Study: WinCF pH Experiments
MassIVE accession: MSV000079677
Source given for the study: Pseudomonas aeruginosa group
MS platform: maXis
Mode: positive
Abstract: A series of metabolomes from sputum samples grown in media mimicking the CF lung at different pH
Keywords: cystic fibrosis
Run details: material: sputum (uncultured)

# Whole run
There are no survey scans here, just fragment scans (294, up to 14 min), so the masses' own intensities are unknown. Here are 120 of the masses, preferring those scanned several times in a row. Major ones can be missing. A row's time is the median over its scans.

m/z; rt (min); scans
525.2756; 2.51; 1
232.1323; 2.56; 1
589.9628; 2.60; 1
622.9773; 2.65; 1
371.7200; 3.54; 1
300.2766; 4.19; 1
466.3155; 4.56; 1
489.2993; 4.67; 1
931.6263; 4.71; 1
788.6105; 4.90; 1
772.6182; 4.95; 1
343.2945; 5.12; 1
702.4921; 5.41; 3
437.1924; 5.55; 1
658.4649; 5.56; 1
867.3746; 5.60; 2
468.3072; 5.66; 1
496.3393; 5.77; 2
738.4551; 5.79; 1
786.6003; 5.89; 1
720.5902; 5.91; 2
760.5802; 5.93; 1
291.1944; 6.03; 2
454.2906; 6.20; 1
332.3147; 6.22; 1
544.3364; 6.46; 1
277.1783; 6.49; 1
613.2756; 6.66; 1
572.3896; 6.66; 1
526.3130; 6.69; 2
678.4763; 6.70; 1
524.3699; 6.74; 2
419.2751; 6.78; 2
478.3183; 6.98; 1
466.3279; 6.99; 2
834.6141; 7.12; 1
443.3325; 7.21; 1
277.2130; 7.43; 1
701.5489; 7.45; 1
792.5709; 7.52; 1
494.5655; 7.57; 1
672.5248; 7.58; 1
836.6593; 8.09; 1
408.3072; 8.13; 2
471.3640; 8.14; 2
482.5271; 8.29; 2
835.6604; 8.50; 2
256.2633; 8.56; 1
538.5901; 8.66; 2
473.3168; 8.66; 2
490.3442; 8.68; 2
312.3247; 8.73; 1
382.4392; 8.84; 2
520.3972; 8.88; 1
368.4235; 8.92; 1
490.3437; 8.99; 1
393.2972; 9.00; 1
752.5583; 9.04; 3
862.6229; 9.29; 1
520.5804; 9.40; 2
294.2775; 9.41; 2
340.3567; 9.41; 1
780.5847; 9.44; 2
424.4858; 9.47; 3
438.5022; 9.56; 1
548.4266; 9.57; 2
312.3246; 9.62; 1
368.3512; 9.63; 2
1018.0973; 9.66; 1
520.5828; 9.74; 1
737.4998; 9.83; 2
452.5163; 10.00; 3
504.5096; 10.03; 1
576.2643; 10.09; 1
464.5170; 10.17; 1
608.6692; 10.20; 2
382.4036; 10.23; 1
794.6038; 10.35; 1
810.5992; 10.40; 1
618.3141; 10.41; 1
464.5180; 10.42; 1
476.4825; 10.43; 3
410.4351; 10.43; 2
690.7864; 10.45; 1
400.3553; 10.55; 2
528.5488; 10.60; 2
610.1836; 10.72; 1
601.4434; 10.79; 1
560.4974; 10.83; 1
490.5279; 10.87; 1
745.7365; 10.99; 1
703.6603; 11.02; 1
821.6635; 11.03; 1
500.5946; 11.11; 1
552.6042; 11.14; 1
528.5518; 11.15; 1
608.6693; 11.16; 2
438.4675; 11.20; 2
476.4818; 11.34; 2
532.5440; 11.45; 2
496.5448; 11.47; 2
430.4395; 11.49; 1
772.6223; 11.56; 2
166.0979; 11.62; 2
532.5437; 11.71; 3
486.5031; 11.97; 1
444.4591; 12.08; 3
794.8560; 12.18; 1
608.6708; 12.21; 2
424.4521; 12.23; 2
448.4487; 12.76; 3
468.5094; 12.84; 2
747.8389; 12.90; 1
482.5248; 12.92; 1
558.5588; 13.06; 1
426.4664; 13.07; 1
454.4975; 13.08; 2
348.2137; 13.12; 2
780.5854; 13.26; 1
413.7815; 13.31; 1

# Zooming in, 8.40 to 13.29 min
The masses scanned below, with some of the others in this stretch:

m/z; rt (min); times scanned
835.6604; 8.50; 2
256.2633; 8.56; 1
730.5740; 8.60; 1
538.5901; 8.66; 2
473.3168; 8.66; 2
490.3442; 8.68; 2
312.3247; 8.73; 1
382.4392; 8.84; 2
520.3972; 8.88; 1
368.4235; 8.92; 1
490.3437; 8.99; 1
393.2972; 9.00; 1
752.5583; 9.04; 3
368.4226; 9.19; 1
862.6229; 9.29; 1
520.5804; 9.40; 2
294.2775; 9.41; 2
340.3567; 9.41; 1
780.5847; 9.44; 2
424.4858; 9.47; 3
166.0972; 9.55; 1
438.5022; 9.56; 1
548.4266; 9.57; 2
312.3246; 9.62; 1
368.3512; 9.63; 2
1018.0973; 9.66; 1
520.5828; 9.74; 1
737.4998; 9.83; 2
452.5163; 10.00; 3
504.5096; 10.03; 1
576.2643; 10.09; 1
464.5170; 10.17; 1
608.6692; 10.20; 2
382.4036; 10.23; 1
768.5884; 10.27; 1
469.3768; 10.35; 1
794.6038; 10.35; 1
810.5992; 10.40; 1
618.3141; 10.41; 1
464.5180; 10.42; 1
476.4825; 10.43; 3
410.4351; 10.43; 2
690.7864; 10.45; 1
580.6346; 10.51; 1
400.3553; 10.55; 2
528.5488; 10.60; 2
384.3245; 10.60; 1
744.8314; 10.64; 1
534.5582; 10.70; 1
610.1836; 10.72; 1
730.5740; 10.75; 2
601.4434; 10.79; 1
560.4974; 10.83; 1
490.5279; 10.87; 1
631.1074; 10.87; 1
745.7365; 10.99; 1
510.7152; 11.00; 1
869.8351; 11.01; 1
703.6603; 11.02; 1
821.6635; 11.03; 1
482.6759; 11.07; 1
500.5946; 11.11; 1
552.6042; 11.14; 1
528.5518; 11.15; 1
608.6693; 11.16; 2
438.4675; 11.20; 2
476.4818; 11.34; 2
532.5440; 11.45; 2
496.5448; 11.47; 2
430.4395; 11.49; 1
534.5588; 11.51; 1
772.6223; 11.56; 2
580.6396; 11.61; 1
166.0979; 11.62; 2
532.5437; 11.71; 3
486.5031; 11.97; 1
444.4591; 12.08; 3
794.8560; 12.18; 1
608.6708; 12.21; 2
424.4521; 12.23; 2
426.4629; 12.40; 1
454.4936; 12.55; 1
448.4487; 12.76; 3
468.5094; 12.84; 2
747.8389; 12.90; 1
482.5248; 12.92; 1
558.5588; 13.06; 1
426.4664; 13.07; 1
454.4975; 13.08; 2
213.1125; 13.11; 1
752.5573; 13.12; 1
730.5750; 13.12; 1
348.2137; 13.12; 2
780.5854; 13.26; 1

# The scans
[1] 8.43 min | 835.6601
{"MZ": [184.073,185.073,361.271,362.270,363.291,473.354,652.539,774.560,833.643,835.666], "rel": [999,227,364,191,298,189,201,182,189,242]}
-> No annotation.

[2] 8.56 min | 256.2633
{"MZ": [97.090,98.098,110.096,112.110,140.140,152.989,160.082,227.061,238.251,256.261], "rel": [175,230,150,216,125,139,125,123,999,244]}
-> Likely formula C16H33NO ([M+H]+, ion C16H34NO+).

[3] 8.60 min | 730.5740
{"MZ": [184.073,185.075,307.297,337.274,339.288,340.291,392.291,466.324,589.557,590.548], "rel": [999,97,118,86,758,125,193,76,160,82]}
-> Ion formula C41H81NO7P+; adduct and structure open. Class: Glycerophospholipids.
Annotated peaks:
184.073 C5H15NO4P+
337.274 C21H37O3+
339.288 C21H39O3+
392.291 C20H43NO4P+
589.557 C39H73O3+
590.548 C38H72NO3+

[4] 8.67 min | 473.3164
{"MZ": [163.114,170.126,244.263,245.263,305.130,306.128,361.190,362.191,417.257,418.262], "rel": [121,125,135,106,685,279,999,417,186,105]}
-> Likely formula C29H45O3P ([M+H]+, ion C29H46O3P+). Class: Benzene and substituted derivatives. A better scan would help confirm this.
Annotated peaks:
305.130 C17H22O3P+
361.190 C21H30O3P+
417.257 C25H38O3P+
418.262 C25H39O3P+•
Ranked candidates for C29H45O3P [M+H]+:
bis(2,4-ditert-butylphenyl) methyl phosphite, COP(Oc1ccc(C(C)(C)C)cc1C(C)(C)C)Oc1ccc(C(C)(C)C)cc1C(C)(C)C (0.24)
CC(C)(C)c1ccc(OP(C)(=O)Oc2ccc(C(C)(C)C)cc2C(C)(C)C)c(C(C)(C)C)c1 (0.07)
Cc1cc(C(C)(C)C)c(OP(O)Oc2ccc(C(C)(C)C)cc2C(C)(C)C)c(C(C)(C)C)c1 (0.03)
none of these (0.66)

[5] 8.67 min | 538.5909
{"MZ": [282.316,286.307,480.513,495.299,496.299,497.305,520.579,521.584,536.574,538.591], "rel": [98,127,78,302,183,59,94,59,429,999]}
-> Tentative composition C36H76NO+.

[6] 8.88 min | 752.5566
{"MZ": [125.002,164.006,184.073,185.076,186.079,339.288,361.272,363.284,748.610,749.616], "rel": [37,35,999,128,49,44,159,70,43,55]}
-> Ion formula C43H79NO7P+; adduct and structure open. Class: Glycerophospholipids.
Annotated peaks:
184.073 C5H15NO4P+
339.288 C21H39O3+
361.272 C23H37O3+

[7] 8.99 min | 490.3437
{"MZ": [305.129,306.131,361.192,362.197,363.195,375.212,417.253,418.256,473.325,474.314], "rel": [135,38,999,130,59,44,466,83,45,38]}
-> Tentative composition C29H49NO3P+.
Annotated peaks:
305.129 C17H22O3P+
361.192 C21H30O3P+
417.253 C25H38O3P+
Ranked candidates for C29H45O3P [M+NH4]+:
CC(C)(C)c1ccc(OP(C)(=O)Oc2ccc(C(C)(C)C)cc2C(C)(C)C)c(C(C)(C)C)c1 (0.24)
bis(2,4-ditert-butylphenyl) methyl phosphite, COP(Oc1ccc(C(C)(C)C)cc1C(C)(C)C)Oc1ccc(C(C)(C)C)cc1C(C)(C)C (0.07)
none of these (0.69)

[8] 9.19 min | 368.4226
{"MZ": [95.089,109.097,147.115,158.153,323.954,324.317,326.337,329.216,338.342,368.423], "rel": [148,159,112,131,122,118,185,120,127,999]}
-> Tentative composition C25H54N+. A better scan would help confirm this. Much of the strong signal is not assigned to this ion.

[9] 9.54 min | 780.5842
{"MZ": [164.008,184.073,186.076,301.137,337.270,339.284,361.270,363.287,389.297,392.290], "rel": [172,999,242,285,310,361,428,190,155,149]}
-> Unassigned.

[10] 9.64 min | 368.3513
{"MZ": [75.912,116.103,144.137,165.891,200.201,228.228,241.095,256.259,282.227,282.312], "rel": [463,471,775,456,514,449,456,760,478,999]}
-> Tentative composition C23H46NO2+.

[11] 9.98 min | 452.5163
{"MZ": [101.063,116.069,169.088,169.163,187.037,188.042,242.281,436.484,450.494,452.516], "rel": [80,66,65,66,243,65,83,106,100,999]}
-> Tentative composition C31H66N+. A better scan would help confirm this.

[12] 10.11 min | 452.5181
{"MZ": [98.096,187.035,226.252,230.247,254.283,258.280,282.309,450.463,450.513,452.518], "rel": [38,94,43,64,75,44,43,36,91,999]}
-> Tentative composition C31H66N+. A better scan would help confirm this.

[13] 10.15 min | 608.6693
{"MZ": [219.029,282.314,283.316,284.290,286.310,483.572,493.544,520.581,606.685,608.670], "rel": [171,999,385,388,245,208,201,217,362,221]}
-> Tentative composition C41H86NO+. Much of the strong signal is not assigned to this ion.

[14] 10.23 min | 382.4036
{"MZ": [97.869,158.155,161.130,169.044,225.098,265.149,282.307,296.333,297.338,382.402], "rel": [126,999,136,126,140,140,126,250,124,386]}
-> Tentative composition C25H52NO+.

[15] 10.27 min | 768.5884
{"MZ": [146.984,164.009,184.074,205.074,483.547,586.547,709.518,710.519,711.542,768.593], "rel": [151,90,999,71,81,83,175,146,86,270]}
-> Tentative composition C44H83NO7P+.
Annotated peaks:
146.984 C4H4O4P+
184.074 C5H15NO4P+
709.518 C41H74O7P+
710.519 C41H75O7P+•
768.593 precursor

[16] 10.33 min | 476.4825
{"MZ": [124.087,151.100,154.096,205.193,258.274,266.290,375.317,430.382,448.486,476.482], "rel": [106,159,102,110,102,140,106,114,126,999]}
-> Tentative composition C32H62NO+.

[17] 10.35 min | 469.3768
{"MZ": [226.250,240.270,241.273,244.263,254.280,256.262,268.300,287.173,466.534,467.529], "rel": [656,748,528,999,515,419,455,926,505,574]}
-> No confident match or formula.

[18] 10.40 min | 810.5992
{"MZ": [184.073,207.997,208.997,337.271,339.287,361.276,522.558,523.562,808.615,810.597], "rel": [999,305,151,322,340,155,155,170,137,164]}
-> PC 38:4, C46H84NO8P, [M+H]+; phosphatidylcholine by its class-specific fragments.
Annotated peaks:
184.073 C5H15NO4P+
339.287 C21H39O3+
522.558 C35H72NO+
810.597 precursor

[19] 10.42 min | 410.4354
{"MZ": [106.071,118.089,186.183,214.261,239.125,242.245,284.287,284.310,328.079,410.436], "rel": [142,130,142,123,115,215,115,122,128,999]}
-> Tentative composition C27H56NO+. Much of the strong signal is not assigned to this ion.

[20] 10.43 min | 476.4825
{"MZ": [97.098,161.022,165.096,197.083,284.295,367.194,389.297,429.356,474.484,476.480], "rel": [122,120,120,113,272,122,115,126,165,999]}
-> Tentative composition C32H62NO+. A better scan would help confirm this.

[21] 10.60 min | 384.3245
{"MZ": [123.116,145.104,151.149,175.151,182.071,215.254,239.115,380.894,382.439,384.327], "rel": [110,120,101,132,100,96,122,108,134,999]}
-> Tentative composition C26H42NO+. A better scan would help confirm this.

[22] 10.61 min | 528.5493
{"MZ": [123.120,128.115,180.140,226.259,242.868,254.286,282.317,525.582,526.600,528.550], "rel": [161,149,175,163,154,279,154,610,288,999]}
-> Unassigned.

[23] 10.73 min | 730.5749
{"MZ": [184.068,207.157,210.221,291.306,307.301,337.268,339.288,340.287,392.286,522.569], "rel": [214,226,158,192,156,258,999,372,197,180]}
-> Likely formula C41H77O7P ([M+NH4]+, ion C41H81NO7P+). Class: Glycerophospholipids.
Annotated peaks:
210.221 C14H28N+
291.306 C21H39+
307.301 C21H39O+
339.288 C21H39O3+

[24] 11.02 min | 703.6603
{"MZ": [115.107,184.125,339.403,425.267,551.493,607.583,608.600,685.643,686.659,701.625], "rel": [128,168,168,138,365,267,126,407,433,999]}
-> Tentative composition C46H87O4+. Much of the strong signal is not assigned to this ion.

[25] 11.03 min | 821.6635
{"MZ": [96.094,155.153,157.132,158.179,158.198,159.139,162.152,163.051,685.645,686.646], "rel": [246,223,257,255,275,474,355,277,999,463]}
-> Low-mass fragments fit 159.139 C9H19O2+, 155.153 C9H19N2+.

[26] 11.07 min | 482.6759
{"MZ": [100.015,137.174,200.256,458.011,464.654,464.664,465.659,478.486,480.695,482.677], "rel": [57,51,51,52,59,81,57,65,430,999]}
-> Precursor loses H2O to 464.664.

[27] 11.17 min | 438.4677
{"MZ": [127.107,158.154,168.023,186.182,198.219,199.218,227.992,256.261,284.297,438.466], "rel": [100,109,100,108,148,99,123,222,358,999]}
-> Tentative composition C29H60NO+.

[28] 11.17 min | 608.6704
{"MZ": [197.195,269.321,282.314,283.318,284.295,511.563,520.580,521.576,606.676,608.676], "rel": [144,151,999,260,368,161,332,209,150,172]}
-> Tentative composition C41H86NO+. Much of the strong signal is not assigned to this ion.

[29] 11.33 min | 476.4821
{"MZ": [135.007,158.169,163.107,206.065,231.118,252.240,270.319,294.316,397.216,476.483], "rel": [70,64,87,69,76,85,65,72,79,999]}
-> Tentative composition C30H63NNaO+. Another ion of the same compound would help confirm this.

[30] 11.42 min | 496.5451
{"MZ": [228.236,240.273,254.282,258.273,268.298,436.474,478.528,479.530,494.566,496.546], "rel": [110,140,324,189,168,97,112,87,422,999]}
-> Tentative composition C33H70NO+.

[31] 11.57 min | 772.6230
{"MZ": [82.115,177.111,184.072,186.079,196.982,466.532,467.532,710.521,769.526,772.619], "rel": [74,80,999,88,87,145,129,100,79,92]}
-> Likely the lipid PC O-36:2 (C44H86NO7P, [M+H]+). A better scan would help confirm this.
Annotated peaks:
184.072 C5H15NO4P+
466.532 C32H68N+
772.619 precursor

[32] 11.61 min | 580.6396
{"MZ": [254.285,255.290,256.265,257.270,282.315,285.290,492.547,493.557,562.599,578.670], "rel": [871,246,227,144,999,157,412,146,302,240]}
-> Tentative composition C39H82NO+.
Annotated peaks:
254.285 C17H36N+
282.315 C19H40N+
492.547 C34H70N+

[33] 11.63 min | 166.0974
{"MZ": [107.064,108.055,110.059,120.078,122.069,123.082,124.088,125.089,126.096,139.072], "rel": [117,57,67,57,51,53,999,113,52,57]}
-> Ion formula C8H12N3O+; adduct and structure open. A better scan would help confirm this.

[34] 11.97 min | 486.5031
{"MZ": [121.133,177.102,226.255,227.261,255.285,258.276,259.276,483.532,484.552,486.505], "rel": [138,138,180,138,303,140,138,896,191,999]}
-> No confident match or formula.

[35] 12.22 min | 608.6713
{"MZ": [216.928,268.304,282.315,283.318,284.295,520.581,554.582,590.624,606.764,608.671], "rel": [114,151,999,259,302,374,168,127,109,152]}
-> Tentative composition C41H86NO+.
Annotated peaks:
282.315 C19H40N+
284.295 C18H38NO+
520.581 C36H74N+
608.671 precursor

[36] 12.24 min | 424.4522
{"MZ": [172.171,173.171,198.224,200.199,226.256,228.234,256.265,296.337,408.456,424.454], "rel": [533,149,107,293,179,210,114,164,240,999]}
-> No annotation.

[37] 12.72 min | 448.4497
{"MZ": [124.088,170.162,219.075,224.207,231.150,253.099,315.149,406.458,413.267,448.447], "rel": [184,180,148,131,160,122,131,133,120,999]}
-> Tentative composition C28H59NNaO+. Another ion of the same compound would help confirm this. Much of the strong signal is not assigned to this ion.

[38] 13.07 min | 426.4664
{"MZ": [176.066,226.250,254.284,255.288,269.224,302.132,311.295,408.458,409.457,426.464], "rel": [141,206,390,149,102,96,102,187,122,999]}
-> Tentative composition C28H60NO+.

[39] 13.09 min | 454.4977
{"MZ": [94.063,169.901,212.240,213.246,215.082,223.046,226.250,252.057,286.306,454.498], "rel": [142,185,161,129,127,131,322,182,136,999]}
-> Tentative composition C30H64NO+. A better scan would help confirm this. Much of the strong signal is not assigned to this ion.

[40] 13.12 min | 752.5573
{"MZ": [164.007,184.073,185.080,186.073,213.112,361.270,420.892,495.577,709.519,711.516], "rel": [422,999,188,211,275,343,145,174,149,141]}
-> Ion formula C41H80NNaO7P+; adduct and structure open. Another ion of the same compound would help confirm this.
Annotated peaks:
185.080 C9H13O4+
186.073 C6H13NNaO4+
213.112 C11H17O4+
361.270 C21H38NaO3+

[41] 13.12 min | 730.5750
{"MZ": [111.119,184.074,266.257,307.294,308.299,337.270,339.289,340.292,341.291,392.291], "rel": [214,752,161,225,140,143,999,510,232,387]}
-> Ion formula C41H81NO7P+; adduct and structure open.

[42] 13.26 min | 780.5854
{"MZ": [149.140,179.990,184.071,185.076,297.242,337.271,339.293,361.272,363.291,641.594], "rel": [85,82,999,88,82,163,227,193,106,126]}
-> Low-mass fragments fit 149.140 C5H17N4O+.

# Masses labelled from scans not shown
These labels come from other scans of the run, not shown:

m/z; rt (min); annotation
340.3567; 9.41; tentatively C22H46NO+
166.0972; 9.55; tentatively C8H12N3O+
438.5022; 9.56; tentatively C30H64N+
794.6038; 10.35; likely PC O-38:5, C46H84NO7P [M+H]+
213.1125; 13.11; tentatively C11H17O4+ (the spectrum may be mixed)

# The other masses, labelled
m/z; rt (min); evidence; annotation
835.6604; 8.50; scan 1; unknown
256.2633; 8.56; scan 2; probably C16H33NO [M+H]+
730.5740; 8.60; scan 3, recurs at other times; C41H81NO7P+ (perhaps background, or a peak's tail)
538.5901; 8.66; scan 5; tentatively C36H76NO+
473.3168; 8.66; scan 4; probably C29H45O3P [M+H]+
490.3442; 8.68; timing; probably [M+NH4]+ of the molecule that gives 473.3168 (C29H45O3P)
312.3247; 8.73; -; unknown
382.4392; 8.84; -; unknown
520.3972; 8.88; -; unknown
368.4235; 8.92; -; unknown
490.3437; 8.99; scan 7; tentatively C29H49NO3P+
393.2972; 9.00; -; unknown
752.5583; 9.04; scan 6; C43H79NO7P+
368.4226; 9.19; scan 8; tentatively C25H54N+ (the spectrum may be mixed)
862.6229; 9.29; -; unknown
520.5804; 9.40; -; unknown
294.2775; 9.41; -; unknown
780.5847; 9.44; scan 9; unknown
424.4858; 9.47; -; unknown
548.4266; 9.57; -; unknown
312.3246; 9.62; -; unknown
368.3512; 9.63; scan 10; tentatively C23H46NO2+
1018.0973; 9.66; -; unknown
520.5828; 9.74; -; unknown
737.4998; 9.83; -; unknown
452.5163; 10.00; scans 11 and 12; tentatively C31H66N+
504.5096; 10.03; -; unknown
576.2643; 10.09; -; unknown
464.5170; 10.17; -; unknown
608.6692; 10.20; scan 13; tentatively C41H86NO+ (the spectrum may be mixed)
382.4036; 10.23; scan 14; tentatively C25H52NO+
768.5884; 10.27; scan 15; tentatively C44H83NO7P+
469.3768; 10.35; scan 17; unknown
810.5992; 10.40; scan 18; PC 38:4, C46H84NO8P [M+H]+
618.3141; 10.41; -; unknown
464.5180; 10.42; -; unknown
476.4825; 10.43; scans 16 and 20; tentatively C32H62NO+
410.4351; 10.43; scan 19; tentatively C27H56NO+ (the spectrum may be mixed)
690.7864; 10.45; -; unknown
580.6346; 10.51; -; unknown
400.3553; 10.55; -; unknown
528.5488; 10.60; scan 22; unknown
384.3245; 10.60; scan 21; tentatively C26H42NO+
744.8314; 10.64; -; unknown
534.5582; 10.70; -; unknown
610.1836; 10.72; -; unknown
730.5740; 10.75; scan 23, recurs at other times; probably C41H77O7P [M+NH4]+ (perhaps background, or a peak's tail)
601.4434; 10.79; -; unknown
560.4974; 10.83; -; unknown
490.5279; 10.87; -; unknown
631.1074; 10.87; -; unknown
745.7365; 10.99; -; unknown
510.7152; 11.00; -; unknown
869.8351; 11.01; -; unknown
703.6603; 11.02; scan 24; tentatively C46H87O4+ (the spectrum may be mixed)
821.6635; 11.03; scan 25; unknown
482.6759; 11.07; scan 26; unknown
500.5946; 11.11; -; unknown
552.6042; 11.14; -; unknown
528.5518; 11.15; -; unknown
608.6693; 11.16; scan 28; tentatively C41H86NO+ (the spectrum may be mixed)
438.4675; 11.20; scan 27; tentatively C29H60NO+
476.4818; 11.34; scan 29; tentatively C30H63NNaO+
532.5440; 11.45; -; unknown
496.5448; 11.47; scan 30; tentatively C33H70NO+
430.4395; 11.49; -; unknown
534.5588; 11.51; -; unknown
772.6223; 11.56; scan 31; likely PC O-36:2, C44H86NO7P [M+H]+
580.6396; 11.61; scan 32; tentatively C39H82NO+
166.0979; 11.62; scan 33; probably C8H12N3O+
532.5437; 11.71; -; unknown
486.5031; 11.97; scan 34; unknown
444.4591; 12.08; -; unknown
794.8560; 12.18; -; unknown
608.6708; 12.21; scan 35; tentatively C41H86NO+
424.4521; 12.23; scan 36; unknown
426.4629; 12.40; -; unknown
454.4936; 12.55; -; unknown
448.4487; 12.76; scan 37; tentatively C28H59NNaO+ (the spectrum may be mixed)
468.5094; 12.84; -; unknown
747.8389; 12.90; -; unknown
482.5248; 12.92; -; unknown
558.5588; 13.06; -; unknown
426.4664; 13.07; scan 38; tentatively C28H60NO+
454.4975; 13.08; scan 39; tentatively C30H64NO+ (the spectrum may be mixed)
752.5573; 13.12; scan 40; probably C41H80NNaO7P+
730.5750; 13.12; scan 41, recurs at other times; probably C41H81NO7P+ (perhaps background, or a peak's tail)
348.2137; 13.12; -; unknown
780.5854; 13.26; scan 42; unknown

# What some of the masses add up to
- At 8.66 min, 2 masses probably come from one molecule, C29H45O3P: 473.3168 [M+H]+ and 490.3442 [M+NH4]+.